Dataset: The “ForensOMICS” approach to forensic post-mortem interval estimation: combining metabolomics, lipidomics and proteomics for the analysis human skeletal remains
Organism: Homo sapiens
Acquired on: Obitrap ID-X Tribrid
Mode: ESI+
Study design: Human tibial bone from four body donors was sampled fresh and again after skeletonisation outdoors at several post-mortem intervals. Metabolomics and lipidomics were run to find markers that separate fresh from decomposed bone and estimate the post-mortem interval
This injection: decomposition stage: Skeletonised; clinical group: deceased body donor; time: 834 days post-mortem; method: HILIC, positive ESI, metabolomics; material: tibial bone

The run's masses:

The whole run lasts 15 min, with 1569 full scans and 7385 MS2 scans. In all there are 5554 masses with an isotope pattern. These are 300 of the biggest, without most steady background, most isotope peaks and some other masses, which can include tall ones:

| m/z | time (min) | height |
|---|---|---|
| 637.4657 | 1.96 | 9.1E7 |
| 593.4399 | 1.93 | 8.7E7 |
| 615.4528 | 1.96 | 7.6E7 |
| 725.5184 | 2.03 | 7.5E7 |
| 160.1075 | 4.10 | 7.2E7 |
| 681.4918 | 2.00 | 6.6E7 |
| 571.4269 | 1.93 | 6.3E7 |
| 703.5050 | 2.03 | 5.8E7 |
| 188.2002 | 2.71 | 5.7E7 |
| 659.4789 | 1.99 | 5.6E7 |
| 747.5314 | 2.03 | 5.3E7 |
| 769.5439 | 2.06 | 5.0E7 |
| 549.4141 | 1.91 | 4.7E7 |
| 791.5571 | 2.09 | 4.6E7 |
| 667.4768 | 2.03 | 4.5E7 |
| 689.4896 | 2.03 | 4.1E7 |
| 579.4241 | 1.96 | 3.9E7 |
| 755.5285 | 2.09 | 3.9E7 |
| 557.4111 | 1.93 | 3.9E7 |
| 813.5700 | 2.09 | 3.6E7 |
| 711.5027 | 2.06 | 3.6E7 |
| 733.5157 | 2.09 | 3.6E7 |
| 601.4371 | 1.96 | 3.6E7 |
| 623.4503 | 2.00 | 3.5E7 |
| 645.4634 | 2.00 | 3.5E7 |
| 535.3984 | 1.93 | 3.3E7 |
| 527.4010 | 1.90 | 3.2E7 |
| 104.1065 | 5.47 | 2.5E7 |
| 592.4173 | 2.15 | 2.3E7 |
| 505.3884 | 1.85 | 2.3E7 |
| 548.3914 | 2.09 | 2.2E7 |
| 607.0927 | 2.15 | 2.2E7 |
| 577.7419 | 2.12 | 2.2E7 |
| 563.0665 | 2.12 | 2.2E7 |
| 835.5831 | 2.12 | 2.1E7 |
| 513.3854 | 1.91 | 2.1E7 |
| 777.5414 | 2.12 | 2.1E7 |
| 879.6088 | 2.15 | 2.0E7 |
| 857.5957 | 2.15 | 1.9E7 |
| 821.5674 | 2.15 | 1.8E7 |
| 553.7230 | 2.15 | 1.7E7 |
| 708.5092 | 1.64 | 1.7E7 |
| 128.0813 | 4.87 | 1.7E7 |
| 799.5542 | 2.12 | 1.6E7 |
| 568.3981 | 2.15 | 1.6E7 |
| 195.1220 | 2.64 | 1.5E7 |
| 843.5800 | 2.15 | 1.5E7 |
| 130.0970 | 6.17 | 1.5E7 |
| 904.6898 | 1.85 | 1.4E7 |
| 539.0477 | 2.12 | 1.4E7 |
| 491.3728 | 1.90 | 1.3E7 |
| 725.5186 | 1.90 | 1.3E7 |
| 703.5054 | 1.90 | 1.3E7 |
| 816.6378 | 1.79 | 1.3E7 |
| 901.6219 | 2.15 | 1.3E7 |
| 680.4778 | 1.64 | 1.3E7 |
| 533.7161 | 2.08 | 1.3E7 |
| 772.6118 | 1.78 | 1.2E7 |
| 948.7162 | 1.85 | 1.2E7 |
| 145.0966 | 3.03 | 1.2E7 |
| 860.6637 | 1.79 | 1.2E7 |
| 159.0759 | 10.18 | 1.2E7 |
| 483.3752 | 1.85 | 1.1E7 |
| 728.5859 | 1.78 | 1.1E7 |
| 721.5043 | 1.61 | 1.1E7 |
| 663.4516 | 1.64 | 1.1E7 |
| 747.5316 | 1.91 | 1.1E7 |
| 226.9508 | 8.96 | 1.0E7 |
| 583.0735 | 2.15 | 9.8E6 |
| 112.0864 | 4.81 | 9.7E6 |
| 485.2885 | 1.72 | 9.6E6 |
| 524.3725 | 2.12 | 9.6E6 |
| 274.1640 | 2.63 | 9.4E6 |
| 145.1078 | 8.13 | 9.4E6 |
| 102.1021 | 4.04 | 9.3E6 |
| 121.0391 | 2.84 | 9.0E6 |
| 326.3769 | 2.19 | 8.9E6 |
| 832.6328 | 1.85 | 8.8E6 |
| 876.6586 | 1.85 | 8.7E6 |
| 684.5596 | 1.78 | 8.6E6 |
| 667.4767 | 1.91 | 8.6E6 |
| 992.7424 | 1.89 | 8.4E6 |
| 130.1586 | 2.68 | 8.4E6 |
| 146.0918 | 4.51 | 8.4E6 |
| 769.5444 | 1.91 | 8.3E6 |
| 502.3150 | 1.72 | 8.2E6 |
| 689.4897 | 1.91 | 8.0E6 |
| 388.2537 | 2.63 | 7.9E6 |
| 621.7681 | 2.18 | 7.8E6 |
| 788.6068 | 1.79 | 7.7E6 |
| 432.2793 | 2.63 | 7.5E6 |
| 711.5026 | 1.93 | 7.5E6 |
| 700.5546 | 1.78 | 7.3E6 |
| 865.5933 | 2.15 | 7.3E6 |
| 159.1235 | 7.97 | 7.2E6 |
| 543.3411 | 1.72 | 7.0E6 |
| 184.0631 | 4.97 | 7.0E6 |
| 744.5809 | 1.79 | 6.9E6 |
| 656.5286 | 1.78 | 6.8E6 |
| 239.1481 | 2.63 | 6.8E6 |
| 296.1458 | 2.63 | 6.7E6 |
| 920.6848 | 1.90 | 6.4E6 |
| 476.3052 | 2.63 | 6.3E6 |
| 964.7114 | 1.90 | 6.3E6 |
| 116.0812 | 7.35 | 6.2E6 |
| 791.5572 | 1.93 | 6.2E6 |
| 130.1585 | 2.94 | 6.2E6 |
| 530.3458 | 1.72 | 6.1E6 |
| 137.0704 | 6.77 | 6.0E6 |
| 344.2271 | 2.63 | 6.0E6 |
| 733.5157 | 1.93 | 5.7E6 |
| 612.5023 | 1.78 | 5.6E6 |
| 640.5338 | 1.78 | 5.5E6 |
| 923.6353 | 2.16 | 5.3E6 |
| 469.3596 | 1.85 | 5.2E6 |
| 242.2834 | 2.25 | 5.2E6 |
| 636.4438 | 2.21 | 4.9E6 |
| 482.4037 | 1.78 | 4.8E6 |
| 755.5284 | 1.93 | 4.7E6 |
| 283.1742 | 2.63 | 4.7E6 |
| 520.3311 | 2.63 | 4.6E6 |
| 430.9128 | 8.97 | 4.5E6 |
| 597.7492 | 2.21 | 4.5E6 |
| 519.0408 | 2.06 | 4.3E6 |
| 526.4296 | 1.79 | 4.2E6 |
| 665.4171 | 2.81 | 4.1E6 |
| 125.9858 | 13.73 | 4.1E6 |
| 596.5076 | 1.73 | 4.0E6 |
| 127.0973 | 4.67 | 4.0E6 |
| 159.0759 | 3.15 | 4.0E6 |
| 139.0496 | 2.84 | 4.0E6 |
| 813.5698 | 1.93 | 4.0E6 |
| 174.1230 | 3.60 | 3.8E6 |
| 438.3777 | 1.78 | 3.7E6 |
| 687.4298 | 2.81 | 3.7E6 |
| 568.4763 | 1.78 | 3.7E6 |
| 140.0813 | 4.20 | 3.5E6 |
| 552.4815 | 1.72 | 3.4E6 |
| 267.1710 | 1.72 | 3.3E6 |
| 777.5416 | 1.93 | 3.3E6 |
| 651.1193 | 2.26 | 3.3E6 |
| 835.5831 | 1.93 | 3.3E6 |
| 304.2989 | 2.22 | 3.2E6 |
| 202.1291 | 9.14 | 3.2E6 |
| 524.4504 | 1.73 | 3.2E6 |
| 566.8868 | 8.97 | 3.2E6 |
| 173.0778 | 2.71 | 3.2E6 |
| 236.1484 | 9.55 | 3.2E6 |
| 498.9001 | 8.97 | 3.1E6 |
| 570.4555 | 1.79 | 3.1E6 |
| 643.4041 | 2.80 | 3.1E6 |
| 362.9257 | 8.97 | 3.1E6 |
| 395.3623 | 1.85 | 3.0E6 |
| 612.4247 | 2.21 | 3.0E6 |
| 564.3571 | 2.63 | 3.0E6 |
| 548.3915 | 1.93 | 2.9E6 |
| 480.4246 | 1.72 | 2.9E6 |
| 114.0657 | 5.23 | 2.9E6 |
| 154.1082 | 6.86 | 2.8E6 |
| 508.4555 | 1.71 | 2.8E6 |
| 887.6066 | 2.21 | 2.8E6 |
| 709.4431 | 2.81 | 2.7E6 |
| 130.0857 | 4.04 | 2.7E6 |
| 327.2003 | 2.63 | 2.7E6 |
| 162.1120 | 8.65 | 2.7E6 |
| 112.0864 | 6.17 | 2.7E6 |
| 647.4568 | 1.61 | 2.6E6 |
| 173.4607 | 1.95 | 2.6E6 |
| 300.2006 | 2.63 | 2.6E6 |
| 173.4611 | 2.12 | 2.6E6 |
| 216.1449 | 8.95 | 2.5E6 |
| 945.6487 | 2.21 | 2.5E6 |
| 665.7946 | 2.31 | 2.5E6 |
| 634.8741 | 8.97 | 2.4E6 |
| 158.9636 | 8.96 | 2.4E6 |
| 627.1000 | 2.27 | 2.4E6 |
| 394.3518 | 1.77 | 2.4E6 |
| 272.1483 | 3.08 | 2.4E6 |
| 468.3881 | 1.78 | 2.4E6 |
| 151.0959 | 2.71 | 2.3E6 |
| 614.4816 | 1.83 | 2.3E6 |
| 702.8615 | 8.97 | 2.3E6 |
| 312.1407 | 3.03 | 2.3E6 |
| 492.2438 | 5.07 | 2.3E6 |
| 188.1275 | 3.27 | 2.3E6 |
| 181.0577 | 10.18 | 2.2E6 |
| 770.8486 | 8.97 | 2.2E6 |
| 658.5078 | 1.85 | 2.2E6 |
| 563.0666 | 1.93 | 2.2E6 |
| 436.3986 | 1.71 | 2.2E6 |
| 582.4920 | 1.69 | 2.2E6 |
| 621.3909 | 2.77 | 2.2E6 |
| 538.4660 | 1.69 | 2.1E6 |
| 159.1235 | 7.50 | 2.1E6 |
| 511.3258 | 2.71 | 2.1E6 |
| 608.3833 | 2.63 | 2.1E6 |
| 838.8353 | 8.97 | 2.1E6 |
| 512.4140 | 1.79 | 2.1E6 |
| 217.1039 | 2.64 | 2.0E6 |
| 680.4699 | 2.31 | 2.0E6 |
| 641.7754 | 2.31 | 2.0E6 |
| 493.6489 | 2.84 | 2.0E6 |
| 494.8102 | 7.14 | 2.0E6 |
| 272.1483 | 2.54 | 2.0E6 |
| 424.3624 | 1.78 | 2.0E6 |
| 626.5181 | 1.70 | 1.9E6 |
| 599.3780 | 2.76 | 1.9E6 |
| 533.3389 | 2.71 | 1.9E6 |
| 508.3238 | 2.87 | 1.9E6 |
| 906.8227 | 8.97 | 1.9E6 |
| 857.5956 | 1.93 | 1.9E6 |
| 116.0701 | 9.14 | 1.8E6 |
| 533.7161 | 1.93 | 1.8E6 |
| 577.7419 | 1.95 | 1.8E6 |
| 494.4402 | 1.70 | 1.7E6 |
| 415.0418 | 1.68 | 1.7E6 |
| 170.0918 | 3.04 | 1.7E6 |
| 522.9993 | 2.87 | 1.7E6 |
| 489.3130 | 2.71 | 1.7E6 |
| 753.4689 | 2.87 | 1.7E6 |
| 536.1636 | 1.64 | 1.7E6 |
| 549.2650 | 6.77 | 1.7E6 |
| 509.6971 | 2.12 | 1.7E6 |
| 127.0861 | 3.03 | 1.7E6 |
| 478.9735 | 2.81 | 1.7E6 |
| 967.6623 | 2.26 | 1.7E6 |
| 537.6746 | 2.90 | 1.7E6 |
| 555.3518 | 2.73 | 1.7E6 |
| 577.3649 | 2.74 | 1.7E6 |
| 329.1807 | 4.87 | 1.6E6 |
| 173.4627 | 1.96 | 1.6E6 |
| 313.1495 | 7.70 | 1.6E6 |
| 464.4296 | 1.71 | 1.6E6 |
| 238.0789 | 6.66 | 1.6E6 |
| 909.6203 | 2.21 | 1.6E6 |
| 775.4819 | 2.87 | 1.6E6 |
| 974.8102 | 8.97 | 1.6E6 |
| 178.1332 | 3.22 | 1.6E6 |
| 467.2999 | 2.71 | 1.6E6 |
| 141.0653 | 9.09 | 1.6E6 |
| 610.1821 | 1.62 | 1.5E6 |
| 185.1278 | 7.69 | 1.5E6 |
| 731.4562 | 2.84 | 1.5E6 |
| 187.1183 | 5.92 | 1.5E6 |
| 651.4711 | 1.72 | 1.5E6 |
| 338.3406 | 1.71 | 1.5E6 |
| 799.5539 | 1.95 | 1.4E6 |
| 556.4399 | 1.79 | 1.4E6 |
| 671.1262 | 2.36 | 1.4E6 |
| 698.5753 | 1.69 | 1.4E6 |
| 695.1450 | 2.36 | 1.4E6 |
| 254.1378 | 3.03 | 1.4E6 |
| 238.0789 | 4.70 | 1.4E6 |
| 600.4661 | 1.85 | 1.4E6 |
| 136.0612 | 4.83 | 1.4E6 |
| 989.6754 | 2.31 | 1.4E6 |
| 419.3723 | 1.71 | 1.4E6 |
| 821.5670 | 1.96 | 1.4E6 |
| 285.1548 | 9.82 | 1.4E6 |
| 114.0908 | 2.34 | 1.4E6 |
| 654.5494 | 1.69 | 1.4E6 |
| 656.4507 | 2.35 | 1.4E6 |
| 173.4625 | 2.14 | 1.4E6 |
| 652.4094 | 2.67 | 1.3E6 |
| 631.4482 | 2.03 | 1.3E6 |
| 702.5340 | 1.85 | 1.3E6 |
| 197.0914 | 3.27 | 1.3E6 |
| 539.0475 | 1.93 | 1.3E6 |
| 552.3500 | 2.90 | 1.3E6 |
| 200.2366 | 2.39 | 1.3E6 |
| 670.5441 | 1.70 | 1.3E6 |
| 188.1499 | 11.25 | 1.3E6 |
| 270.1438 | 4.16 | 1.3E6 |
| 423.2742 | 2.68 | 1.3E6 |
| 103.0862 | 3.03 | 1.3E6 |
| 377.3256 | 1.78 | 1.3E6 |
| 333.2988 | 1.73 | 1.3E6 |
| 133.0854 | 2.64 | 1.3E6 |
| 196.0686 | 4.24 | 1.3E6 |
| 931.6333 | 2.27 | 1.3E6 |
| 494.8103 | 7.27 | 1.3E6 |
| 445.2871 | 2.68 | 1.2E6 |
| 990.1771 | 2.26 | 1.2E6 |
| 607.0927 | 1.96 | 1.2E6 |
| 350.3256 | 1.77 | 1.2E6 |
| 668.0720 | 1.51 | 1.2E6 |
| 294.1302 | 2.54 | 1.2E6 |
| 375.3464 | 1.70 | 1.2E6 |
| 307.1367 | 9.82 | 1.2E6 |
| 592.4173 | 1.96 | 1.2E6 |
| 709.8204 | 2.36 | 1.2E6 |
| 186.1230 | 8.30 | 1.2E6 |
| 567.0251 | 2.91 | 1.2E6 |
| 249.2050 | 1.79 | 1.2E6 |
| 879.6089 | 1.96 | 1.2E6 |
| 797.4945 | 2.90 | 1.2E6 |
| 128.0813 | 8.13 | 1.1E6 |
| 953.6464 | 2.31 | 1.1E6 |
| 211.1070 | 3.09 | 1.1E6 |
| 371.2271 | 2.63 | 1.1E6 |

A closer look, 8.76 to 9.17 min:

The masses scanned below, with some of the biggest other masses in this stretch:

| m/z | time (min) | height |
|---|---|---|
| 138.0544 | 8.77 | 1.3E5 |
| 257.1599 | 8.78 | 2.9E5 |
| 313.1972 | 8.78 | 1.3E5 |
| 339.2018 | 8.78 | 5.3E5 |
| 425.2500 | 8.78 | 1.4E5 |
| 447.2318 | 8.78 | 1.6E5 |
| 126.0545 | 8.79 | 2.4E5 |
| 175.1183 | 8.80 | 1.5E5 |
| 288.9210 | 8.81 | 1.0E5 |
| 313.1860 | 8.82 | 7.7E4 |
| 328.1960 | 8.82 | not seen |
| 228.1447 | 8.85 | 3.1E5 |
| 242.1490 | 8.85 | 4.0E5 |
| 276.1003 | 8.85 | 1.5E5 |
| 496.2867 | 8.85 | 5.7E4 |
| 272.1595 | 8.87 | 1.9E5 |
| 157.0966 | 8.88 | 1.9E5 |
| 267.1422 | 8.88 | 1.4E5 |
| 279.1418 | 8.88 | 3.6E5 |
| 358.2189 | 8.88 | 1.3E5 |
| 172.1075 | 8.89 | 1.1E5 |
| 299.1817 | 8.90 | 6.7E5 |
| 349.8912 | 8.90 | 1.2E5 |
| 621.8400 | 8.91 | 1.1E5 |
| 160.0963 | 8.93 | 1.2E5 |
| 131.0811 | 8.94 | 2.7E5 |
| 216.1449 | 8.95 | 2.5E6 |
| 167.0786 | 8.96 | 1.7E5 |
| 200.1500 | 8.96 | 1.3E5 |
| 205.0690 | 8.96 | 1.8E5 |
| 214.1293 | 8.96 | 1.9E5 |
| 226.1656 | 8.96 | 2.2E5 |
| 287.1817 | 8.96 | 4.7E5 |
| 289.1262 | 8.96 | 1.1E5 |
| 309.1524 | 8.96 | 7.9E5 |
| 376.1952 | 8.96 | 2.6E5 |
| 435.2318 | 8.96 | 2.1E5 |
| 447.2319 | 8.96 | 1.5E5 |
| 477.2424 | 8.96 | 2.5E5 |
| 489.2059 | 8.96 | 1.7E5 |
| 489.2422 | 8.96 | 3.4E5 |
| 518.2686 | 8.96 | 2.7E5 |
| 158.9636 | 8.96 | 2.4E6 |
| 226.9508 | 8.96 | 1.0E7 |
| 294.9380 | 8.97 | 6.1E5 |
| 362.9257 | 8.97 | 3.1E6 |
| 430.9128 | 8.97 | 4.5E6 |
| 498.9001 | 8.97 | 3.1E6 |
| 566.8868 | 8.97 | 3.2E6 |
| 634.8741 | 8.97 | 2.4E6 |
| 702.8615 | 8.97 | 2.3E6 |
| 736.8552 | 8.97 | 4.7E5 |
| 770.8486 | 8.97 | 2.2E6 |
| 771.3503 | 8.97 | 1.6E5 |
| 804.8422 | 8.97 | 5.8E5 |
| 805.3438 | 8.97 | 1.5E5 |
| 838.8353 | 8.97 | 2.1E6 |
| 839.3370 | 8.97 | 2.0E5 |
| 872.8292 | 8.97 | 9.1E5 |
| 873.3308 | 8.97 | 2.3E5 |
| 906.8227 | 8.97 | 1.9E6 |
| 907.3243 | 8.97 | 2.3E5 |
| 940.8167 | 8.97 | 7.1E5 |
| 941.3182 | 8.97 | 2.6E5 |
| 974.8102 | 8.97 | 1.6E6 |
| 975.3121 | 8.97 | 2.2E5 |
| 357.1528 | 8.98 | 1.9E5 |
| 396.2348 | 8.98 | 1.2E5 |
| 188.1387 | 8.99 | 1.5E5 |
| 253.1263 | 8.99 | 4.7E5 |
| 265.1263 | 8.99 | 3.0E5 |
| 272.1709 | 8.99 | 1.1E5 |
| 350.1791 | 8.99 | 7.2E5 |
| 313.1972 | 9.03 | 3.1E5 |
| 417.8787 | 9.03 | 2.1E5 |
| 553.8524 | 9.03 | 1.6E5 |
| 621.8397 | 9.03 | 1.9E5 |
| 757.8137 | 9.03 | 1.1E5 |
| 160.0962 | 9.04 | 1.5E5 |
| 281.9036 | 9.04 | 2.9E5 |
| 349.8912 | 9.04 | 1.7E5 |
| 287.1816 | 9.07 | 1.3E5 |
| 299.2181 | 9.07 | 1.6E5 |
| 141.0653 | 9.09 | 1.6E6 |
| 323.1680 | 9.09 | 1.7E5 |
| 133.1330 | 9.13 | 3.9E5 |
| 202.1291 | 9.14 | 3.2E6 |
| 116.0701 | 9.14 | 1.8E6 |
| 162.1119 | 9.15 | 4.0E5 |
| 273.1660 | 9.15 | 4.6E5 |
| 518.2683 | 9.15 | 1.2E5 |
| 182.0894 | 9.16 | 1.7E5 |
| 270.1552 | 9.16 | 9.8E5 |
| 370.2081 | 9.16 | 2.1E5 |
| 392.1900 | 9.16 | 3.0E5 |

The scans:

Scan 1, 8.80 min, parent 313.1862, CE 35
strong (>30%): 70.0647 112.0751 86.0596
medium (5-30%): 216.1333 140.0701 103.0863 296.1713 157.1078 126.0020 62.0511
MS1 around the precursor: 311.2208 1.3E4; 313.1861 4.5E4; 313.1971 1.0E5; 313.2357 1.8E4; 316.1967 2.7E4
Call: C14H25N4O4+; most likely C14H24N4O4 as [M+H]+. No structure assigned. Estimated probability 0.99. Likely class: Carboxylic acids and derivatives.
Annotated peaks: 216.1333: C9H18N3O3+; 157.1078: C6H13N4O+; 140.0701: C7H10NO2+; 112.0751: C6H10NO+; 103.0863: C4H11N2O+; 86.0596: C4H8NO+; 70.0647: C4H8N+

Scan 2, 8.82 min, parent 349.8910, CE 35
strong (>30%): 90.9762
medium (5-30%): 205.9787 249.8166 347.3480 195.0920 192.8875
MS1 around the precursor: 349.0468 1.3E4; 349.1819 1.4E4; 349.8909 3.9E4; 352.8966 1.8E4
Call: Reads as inorganic or metal-containing ion. Estimated probability 0.65.

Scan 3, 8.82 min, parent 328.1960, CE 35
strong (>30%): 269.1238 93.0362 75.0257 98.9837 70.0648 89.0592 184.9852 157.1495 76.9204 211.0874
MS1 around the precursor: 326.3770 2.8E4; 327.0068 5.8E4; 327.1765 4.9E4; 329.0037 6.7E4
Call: Best ion formula, uncertain: C14H26N5O4+. This scan alone may not settle the call. Some main peaks are unassigned, so the spectrum may be mixed.

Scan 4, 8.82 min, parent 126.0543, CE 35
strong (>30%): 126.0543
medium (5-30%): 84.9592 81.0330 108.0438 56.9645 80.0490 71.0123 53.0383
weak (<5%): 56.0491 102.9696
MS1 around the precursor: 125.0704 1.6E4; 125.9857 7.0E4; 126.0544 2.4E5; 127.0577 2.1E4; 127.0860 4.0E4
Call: Ion formula C6H8NO2+; adduct and structure open. Possibly formed in the source. Estimated probability 0.98.
Annotated peaks: 126.0543: C6H8NO2+ (precursor); 108.0438: C6H6NO+; 81.0330: C5H5O+; 80.0490: C5H6N+; 71.0123: C3H3O2+; 56.0491: C3H6N+; 53.0383: C4H5+

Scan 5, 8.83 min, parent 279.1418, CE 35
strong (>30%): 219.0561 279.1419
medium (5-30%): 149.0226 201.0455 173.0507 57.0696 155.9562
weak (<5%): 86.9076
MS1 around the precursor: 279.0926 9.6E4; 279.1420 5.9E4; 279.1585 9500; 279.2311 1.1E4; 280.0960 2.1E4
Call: Ion formula C11H20N4NaO3+; adduct and structure open. Another ion of the same compound would help confirm this. The spectrum may be mixed.

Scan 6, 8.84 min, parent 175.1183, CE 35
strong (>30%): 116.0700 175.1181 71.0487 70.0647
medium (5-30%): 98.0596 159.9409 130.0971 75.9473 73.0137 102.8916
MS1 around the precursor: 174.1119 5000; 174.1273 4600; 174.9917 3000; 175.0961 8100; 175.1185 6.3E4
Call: [M+H]+ of C6H14N4O2; best candidate, uncertain: Arginine, NC(N)=NCCCC(N)C(=O)O. Estimated probability 0.55.
Structure candidates for C6H14N4O2 [M+H]+, most likely first: Arginine, NC(N)=NCCCC(N)C(=O)O (55%); 5-amino-5-(diaminomethylideneamino)pentanoic acid, NC(N)=NC(N)CCCC(=O)O (4%); not listed (41%)
Annotated peaks: 175.1181: C6H15N4O2+ (precursor); 130.0971: C5H12N3O+; 116.0700: C5H10NO2+; 98.0596: C5H8NO+; 71.0487: C4H7O+; 70.0647: C4H8N+

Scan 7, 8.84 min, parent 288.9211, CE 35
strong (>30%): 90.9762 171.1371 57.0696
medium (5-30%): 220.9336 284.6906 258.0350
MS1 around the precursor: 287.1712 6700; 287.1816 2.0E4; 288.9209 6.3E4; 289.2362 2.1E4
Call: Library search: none. Formula: undetermined.

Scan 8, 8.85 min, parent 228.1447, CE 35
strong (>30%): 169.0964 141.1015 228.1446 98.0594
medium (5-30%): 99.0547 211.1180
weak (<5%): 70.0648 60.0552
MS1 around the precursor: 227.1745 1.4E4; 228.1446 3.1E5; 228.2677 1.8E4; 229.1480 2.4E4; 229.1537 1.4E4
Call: C9H18N5O2+; most likely C9H17N5O2 as [M+H]+. No structure assigned. Estimated probability 0.97. Likely class: Carboxylic acids and derivatives.
Structure candidates for C9H17N5O2 [M+H]+, most likely first: CC1NC(=O)C(CCCNC(=N)N)NC1=O (in silico) (15%); not listed (85%)
Annotated peaks: 228.1446: C9H18N5O2+ (precursor); 211.1180: C9H15N4O2+; 169.0964: C8H13N2O2+; 141.1015: C7H13N2O+; 99.0547: C4H7N2O+; 98.0594: C5H8NO+; 70.0648: C4H8N+

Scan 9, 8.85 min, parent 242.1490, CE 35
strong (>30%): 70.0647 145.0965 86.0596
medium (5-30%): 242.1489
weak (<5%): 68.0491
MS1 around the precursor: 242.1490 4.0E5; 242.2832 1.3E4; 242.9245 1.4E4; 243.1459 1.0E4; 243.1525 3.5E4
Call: Ion formula C11H20N3O3+; adduct and structure open. Estimated probability 0.99. Likely class: Carboxylic acids and derivatives.
Annotated peaks: 242.1489: C11H20N3O3+ (precursor); 145.0965: C6H13N2O2+; 86.0596: C4H8NO+; 70.0647: C4H8N+; 68.0491: C4H6N+

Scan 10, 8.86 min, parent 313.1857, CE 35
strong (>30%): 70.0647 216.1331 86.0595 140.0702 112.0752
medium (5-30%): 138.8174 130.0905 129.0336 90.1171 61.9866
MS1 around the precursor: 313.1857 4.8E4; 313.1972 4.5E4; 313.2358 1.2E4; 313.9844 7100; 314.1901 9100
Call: Best ion formula, uncertain: C14H25N4O4+. Estimated probability 0.64. The spectrum may be mixed.
Annotated peaks: 216.1331: C9H18N3O3+; 140.0702: C7H10NO2+; 129.0336: C9H5O+; 112.0752: C6H10NO+; 86.0595: C4H8NO+; 70.0647: C4H8N+

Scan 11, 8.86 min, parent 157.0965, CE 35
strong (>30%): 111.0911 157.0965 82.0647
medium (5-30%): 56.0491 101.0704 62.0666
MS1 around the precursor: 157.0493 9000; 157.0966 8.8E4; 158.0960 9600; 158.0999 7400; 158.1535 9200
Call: Ion formula C7H13N2O2+; adduct and structure open. Estimated probability 1.00. Likely class: Carboxylic acids and derivatives. Possibly formed in the source.
Annotated peaks: 157.0965: C7H13N2O2+ (precursor); 111.0911: C6H11N2+; 101.0704: C4H9N2O+; 82.0647: C5H8N+; 56.0491: C3H6N+

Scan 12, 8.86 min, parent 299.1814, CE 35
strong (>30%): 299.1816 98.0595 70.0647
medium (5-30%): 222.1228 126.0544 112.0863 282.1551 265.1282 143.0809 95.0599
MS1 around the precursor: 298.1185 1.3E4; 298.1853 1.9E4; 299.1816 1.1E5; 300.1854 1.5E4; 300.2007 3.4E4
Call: C12H23N6O3+; most likely C12H22N6O3 as [M+H]+. No structure assigned. Estimated probability 0.93. Likely class: Carboxylic acids and derivatives.
Structure candidates for C12H22N6O3 [M+H]+, most likely first: NC(=O)C(CCCN=C(N)N)NC(=O)CN1CCCC1=O (in silico) (9%); NC(=O)C(CCCN=C(N)N)NC(=O)C1CCCN1C=O (in silico) (5%); not listed (86%)
Annotated peaks: 299.1816: C12H23N6O3+ (precursor); 282.1551: C12H20N5O3+; 222.1228: C11H16N3O2+; 143.0809: C6H11N2O2+; 126.0544: C6H8NO2+; 112.0863: C5H10N3+; 98.0595: C5H8NO+; 95.0599: C5H7N2+; 70.0647: C4H8N+

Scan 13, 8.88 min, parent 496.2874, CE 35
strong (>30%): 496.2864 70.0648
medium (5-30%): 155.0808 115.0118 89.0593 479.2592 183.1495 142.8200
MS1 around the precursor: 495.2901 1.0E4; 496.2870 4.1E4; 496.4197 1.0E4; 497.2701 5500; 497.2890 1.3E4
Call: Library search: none. Formula: undetermined. Precursor loses NH3 to 479.2592.

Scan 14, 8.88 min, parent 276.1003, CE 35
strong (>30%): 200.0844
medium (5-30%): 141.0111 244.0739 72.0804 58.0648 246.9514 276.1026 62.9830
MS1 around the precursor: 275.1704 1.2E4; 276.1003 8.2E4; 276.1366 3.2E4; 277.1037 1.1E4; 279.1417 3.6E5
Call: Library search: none. Tentative formulas, best first: C10H18N3O4S+ 0.89. If right, neutral C10H17N3O4S, [M+H]+. Under C10H18N3O4S+: assigned ions: 244.0739 C9H14N3O3S+, 200.0844 C8H14N3OS+, 141.0111 C5H5N2OS+, 72.0804 C4H10N+, 58.0648 C3H8N+. Precursor loses CH4O to 244.0739.

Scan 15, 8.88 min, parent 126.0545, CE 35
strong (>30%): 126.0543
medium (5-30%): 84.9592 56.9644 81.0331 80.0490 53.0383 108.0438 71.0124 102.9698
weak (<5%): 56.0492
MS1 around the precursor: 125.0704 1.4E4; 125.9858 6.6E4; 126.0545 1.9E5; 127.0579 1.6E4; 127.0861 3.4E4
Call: Ion formula C6H8NO2+; adduct and structure open. Possibly formed in the source. Estimated probability 0.98.
Annotated peaks: 126.0543: C6H8NO2+ (precursor); 108.0438: C6H6NO+; 81.0331: C5H5O+; 80.0490: C5H6N+; 71.0124: C3H3O2+; 56.0492: C3H6N+; 53.0383: C4H5+

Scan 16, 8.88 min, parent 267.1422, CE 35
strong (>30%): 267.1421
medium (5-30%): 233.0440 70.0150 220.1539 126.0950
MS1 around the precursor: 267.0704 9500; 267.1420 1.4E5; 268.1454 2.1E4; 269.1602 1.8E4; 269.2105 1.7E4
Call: Best ion formula, uncertain: C10H20N4NaO3+. Another ion of the same compound would help confirm this.

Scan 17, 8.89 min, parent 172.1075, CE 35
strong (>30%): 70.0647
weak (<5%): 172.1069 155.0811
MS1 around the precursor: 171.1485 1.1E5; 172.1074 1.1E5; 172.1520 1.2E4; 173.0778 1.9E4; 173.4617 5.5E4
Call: C7H14N3O2+; most likely C7H13N3O2 as [M+H]+. No structure assigned. Estimated probability 0.96. Likely class: Carboxylic acids and derivatives.
Structure candidates for C7H13N3O2 [M+H]+, most likely first: 1-(2-aminoacetyl)pyrrolidine-2-carboxamide, NCC(=O)N1CCCC1C(N)=O (25%); N-(2-aminoacetyl)pyrrolidine-2-carboxamide, NCC(=O)NC(=O)C1CCCN1 (3%); not listed (72%)
Annotated peaks: 172.1069: C7H14N3O2+ (precursor); 155.0811: C7H11N2O2+; 70.0647: C4H8N+

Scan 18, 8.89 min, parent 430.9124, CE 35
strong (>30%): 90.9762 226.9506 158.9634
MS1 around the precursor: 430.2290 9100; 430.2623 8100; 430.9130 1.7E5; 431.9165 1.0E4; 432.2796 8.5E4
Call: Reads as salt cluster ion. Estimated probability 0.84.

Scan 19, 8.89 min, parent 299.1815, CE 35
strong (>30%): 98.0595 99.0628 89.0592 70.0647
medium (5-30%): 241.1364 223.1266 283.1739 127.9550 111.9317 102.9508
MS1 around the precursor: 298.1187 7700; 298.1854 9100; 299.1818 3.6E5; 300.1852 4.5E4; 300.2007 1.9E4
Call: Ion formula C12H23N6O3+; adduct and structure open. This scan alone may not settle the call. Some main peaks are unassigned, so the spectrum may be mixed.

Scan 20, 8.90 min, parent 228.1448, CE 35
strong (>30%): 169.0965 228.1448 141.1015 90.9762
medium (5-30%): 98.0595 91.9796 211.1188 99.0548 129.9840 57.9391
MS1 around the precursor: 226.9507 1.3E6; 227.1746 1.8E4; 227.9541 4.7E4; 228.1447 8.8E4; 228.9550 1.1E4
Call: Best ion formula, uncertain: C9H18N5O2+. Estimated probability 0.66.
Annotated peaks: 228.1448: C9H18N5O2+ (precursor); 211.1188: C9H15N4O2+; 169.0965: C8H13N2O2+; 141.1015: C7H13N2O+; 99.0548: C4H7N2O+; 98.0595: C5H8NO+

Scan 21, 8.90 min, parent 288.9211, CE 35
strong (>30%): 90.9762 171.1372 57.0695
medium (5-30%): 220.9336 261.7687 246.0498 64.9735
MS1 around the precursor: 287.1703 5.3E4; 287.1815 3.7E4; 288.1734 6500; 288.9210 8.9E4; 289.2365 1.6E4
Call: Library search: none. Formula: undetermined.

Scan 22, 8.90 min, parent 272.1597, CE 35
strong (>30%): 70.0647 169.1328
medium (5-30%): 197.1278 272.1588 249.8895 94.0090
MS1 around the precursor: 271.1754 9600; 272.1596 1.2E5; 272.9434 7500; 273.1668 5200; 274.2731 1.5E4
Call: Likely Pro-Val-Gly, CC(C)C(NC(=O)C1CCCN1)C(=O)NCC(=O)O or a close isomer (C12H21N3O4, [M+H]+). Estimated probability 0.80. Likely class: Carboxylic acids and derivatives.
Annotated peaks: 272.1588: C12H22N3O4+ (precursor); 197.1278: C10H17N2O2+; 169.1328: C9H17N2O+; 70.0647: C4H8N+

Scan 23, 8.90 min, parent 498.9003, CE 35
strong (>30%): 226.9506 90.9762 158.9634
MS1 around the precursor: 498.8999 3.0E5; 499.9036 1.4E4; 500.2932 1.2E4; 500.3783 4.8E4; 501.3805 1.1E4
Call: Reads as salt cluster ion. Estimated probability 0.96.

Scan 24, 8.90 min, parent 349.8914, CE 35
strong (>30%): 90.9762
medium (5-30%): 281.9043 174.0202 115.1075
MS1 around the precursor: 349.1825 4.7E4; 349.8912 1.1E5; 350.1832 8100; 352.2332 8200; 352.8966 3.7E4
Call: Reads as inorganic or metal-containing ion. Estimated probability 0.65.

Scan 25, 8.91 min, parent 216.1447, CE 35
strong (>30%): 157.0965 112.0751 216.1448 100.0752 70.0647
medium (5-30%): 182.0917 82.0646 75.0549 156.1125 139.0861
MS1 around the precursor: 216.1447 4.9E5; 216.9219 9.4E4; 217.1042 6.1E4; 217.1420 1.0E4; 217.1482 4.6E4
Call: [M+H]+ of C8H17N5O2, probably NC(=O)CNC(=O)CCCCN=C(N)N. Estimated probability 0.71. Likely class: Carboxylic acids and derivatives.
Structure candidates for C8H17N5O2 [M+H]+, most likely first: NC(=O)CNC(=O)CCCCN=C(N)N (71%); NCC(=O)NC(C=O)CCCN=C(N)N (5%); not listed (24%)
Annotated peaks: 216.1448: C8H18N5O2+ (precursor); 157.0965: C7H13N2O2+; 156.1125: C7H14N3O+; 139.0861: C7H11N2O+; 112.0751: C6H10NO+; 100.0752: C5H10NO+; 82.0646: C5H8N+; 75.0549: C2H7N2O+; 70.0647: C4H8N+

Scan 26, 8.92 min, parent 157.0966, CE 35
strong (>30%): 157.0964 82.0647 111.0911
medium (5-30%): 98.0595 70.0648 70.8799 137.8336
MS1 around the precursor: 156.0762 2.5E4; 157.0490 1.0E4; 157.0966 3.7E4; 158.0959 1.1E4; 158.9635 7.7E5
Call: Ion formula C7H13N2O2+; adduct and structure open. Possibly formed in the source. Estimated probability 1.00.
Annotated peaks: 157.0964: C7H13N2O2+ (precursor); 111.0911: C6H11N2+; 98.0595: C5H8NO+; 82.0647: C5H8N+; 70.0648: C4H8N+

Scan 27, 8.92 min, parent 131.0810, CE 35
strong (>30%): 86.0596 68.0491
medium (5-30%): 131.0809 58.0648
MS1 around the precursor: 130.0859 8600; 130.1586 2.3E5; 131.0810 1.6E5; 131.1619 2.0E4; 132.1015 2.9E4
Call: C5H11N2O2+; most likely C5H10N2O2 as [M+H]+. No structure assigned. Estimated probability 0.99. Likely class: Carboxylic acids and derivatives.
Structure candidates for C5H10N2O2 [M+H]+, most likely first: 4-hydroxypyrrolidine-2-carboxamide, NC(=O)C1CC(O)CN1 (28%); N-(3-hydroxypyrrolidin-2-yl)formamide, O=CNC1NCCC1O (3%); not listed (69%)
Annotated peaks: 131.0809: C5H11N2O2+ (precursor); 86.0596: C4H8NO+; 68.0491: C4H6N+; 58.0648: C3H8N+

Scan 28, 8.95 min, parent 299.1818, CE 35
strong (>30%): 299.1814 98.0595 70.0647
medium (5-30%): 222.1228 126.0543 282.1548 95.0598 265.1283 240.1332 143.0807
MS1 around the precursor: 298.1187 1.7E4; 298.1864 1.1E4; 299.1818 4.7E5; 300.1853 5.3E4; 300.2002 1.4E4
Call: C12H23N6O3+; most likely C12H22N6O3 as [M+H]+. No structure assigned. Estimated probability 0.93. Likely class: Carboxylic acids and derivatives.
Structure candidates for C12H22N6O3 [M+H]+, most likely first: NC(=O)C(CCCN=C(N)N)NC(=O)CN1CCCC1=O (in silico) (9%); NC(=O)C(CCCN=C(N)N)NC(=O)C1CCCN1C=O (in silico) (5%); not listed (86%)
Annotated peaks: 299.1814: C12H23N6O3+ (precursor); 282.1548: C12H20N5O3+; 240.1332: C11H18N3O3+; 222.1228: C11H16N3O2+; 143.0807: C6H11N2O2+; 126.0543: C6H8NO2+; 98.0595: C5H8NO+; 95.0598: C5H7N2+; 70.0647: C4H8N+

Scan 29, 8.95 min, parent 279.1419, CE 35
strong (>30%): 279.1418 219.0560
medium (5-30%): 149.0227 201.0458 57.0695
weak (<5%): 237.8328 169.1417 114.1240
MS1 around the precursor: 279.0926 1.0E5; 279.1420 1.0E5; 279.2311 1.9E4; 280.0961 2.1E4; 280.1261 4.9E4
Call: Ion formula C11H20N4NaO3+; adduct and structure open. Another ion of the same compound would help confirm this. The spectrum may be mixed.

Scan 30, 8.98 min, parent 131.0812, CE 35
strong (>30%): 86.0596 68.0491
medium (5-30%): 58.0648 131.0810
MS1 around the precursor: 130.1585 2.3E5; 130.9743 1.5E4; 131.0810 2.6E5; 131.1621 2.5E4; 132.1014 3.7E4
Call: C5H11N2O2+; most likely C5H10N2O2 as [M+H]+. No structure assigned. Estimated probability 0.99. Likely class: Carboxylic acids and derivatives.
Structure candidates for C5H10N2O2 [M+H]+, most likely first: 4-hydroxypyrrolidine-2-carboxamide, NC(=O)C1CC(O)CN1 (28%); N-(3-hydroxypyrrolidin-2-yl)formamide, O=CNC1NCCC1O (3%); not listed (69%)
Annotated peaks: 131.0810: C5H11N2O2+ (precursor); 86.0596: C4H8NO+; 68.0491: C4H6N+; 58.0648: C3H8N+

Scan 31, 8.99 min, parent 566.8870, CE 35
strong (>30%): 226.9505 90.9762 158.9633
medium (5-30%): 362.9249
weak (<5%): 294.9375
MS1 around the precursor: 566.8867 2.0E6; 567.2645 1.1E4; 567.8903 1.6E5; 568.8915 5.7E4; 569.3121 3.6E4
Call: Reads as salt cluster ion. Estimated probability 0.80.

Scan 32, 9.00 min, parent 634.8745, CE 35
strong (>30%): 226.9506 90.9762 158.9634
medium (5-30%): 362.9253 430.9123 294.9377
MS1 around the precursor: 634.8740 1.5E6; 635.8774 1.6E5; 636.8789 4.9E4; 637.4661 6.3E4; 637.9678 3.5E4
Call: Reads as salt cluster ion. Estimated probability 0.80.

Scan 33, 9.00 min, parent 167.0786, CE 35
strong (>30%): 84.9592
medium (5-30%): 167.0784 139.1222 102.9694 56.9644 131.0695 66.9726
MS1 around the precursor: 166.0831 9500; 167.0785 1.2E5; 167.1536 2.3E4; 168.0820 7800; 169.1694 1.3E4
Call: Reads as inorganic or metal-containing ion. Estimated probability 0.80.

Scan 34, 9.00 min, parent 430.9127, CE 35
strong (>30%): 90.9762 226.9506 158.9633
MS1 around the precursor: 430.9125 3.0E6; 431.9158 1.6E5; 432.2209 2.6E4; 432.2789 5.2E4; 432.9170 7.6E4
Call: Reads as salt cluster ion. Estimated probability 0.84.

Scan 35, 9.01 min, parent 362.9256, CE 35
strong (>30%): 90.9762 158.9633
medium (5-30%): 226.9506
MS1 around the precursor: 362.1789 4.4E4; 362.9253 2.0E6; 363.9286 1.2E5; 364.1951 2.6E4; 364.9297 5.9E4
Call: Reads as salt cluster ion. Estimated probability 0.80.

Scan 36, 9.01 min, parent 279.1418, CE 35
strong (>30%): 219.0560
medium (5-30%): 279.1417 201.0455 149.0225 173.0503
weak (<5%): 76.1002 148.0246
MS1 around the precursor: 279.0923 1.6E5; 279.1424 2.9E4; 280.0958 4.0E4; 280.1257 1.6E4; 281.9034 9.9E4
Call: Ion formula C11H20N4NaO3+; adduct and structure open. Another ion of the same compound would help confirm this. The spectrum may be mixed.

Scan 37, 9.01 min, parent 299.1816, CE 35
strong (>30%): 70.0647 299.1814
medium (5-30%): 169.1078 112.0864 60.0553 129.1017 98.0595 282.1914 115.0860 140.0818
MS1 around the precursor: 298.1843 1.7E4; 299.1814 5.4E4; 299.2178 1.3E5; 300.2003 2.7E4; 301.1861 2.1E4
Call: C12H23N6O3+; most likely C12H22N6O3 as [M+H]+. No structure assigned. Estimated probability 0.86. Likely class: Carboxylic acids and derivatives. This scan alone may not settle the call. The spectrum may be mixed.
Structure candidates for C12H22N6O3 [M+H]+, most likely first: NC(=O)C(CCCN=C(N)N)NC(=O)CN1CCCC1=O (in silico) (7%); NC(=O)C(CCCN=C(N)N)NC(=O)C1CCCN1C=O (in silico) (4%); not listed (89%)
Annotated peaks: 299.1814: C12H23N6O3+ (precursor); 169.1078: C7H13N4O+; 140.0818: C6H10N3O+; 129.1017: C6H13N2O+; 115.0860: C5H11N2O+; 112.0864: C5H10N3+; 98.0595: C5H8NO+; 70.0647: C4H8N+

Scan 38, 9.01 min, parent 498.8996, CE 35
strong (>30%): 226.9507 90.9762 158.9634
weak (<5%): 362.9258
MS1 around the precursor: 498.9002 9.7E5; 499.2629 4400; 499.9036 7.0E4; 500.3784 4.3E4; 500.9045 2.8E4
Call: Reads as salt cluster ion. Estimated probability 0.96.

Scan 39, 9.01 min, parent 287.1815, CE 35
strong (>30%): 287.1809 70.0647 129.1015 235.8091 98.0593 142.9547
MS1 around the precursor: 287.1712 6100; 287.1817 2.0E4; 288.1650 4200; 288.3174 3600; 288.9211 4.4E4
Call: C11H23N6O3+; most likely C11H22N6O3 as [M+H]+. No structure assigned. Estimated probability 0.92. Likely class: Carboxylic acids and derivatives. This scan alone may not settle the call.
Annotated peaks: 287.1809: C11H23N6O3+ (precursor); 129.1015: C6H13N2O+; 98.0593: C5H8NO+; 70.0647: C4H8N+

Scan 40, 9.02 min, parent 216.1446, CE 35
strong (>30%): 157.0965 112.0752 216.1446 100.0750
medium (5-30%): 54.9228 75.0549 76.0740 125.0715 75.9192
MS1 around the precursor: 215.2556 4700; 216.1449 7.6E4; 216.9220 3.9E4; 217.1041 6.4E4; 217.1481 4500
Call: C8H18N5O2+; most likely C8H17N5O2 as [M+H]+. No structure assigned. Estimated probability 0.74.
Annotated peaks: 216.1446: C8H18N5O2+ (precursor); 157.0965: C7H13N2O2+; 112.0752: C6H10NO+; 100.0750: C5H10NO+; 75.0549: C2H7N2O+

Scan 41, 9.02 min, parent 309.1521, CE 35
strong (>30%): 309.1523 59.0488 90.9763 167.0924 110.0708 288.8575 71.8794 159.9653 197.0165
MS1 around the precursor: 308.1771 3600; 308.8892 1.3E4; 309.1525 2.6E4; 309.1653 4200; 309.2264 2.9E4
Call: Best ion formula, uncertain: C12H22N4NaO4+. This scan alone may not settle the call. The spectrum may be mixed.

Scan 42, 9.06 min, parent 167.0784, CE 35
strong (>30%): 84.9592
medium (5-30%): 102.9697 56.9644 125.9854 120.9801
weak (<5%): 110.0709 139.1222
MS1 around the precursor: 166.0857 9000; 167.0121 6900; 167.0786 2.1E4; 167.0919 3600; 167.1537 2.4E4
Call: Reads as inorganic or metal-containing ion. Estimated probability 0.80. The spectrum may be mixed.

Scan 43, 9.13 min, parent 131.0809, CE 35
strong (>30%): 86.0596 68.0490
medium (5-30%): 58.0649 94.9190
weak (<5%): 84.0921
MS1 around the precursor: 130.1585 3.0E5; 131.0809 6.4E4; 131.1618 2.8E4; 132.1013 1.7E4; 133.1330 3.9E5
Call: C5H11N2O2+; most likely C5H10N2O2 as [M+H]+. No structure assigned. Estimated probability 0.99. Likely class: Carboxylic acids and derivatives.
Structure candidates for C5H10N2O2 [M+H]+, most likely first: 4-hydroxypyrrolidine-2-carboxamide, NC(=O)C1CC(O)CN1 (28%); N-(3-hydroxypyrrolidin-2-yl)formamide, O=CNC1NCCC1O (3%); not listed (69%)
Annotated peaks: 86.0596: C4H8NO+; 68.0490: C4H6N+; 58.0649: C3H8N+

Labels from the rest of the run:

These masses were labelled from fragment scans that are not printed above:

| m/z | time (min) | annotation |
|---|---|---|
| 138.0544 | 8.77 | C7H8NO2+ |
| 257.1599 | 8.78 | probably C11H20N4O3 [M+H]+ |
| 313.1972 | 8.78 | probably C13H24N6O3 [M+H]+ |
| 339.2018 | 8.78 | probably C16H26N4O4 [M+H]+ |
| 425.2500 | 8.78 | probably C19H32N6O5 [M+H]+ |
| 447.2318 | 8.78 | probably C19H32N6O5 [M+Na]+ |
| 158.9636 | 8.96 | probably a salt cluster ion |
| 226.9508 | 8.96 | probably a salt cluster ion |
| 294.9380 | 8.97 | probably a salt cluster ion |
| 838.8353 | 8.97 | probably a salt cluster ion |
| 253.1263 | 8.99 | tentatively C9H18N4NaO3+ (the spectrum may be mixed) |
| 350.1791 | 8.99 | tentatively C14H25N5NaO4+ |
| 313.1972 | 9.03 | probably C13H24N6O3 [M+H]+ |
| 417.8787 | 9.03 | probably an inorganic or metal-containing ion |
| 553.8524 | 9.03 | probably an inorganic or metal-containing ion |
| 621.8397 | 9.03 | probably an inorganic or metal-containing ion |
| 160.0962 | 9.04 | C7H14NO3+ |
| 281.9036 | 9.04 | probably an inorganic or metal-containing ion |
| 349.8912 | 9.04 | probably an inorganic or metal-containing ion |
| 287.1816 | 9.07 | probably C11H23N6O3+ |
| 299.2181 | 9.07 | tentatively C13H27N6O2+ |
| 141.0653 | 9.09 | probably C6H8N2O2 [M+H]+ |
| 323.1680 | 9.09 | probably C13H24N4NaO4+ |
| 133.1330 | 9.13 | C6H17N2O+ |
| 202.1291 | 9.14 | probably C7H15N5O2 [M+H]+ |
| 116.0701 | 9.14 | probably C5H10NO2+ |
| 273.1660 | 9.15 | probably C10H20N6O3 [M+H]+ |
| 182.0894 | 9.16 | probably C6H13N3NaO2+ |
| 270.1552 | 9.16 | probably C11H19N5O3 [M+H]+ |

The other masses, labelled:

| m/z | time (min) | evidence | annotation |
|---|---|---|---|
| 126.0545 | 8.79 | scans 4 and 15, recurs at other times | C6H8NO2+ (perhaps background, or a peak's tail) |
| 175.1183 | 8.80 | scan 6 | tentatively Arginine, C6H14N4O2 [M+H]+ |
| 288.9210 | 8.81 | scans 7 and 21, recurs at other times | unassigned (perhaps background, or a peak's tail) |
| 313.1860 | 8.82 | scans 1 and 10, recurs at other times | probably C14H24N4O4 [M+H]+ (perhaps background, or a peak's tail) |
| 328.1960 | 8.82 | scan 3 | tentatively C14H26N5O4+ (the spectrum may be mixed) (not in the survey scan, so doubtful) |
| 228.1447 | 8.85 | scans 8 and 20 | probably C9H17N5O2 [M+H]+ |
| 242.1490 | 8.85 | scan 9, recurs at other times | C11H20N3O3+ (perhaps background, or a peak's tail) |
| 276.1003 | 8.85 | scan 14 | unassigned |
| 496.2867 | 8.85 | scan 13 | unassigned |
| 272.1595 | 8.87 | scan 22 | likely Pro-Val-Gly or an isomer, C12H21N3O4 [M+H]+ |
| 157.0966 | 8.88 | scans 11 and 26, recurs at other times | C7H13N2O2+ (perhaps background, or a peak's tail) |
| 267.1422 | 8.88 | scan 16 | tentatively C10H20N4NaO3+ |
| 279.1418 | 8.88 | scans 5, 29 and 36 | probably C11H20N4NaO3+ (the spectrum may be mixed) |
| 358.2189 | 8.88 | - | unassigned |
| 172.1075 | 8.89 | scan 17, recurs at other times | probably C7H13N3O2 [M+H]+ (perhaps background, or a peak's tail) |
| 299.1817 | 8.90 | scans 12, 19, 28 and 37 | probably C12H22N6O3 [M+H]+ |
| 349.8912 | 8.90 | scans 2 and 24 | probably an inorganic or metal-containing ion |
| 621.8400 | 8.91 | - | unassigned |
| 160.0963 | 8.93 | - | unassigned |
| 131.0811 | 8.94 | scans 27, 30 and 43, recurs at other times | probably C5H10N2O2 [M+H]+ (perhaps background, or a peak's tail) |
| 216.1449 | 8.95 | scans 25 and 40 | likely NC(=O)CNC(=O)CCCCN=C(N)N, C8H17N5O2 [M+H]+ |
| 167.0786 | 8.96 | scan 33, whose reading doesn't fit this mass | unassigned |
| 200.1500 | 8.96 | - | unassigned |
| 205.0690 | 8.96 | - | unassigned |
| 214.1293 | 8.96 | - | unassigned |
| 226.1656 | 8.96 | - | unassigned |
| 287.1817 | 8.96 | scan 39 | probably C11H22N6O3 [M+H]+ |
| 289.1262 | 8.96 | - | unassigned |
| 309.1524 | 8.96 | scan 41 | tentatively C12H22N4NaO4+ (the spectrum may be mixed) |
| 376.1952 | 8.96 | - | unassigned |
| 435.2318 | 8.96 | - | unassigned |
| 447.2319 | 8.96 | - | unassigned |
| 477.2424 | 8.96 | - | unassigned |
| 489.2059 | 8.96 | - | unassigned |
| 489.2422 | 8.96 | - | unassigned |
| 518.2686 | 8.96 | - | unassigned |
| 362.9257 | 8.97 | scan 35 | probably a salt cluster ion |
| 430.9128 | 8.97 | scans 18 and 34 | probably a salt cluster ion |
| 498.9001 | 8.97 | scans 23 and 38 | probably a salt cluster ion |
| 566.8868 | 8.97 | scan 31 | probably a salt cluster ion |
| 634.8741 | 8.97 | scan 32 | probably a salt cluster ion |
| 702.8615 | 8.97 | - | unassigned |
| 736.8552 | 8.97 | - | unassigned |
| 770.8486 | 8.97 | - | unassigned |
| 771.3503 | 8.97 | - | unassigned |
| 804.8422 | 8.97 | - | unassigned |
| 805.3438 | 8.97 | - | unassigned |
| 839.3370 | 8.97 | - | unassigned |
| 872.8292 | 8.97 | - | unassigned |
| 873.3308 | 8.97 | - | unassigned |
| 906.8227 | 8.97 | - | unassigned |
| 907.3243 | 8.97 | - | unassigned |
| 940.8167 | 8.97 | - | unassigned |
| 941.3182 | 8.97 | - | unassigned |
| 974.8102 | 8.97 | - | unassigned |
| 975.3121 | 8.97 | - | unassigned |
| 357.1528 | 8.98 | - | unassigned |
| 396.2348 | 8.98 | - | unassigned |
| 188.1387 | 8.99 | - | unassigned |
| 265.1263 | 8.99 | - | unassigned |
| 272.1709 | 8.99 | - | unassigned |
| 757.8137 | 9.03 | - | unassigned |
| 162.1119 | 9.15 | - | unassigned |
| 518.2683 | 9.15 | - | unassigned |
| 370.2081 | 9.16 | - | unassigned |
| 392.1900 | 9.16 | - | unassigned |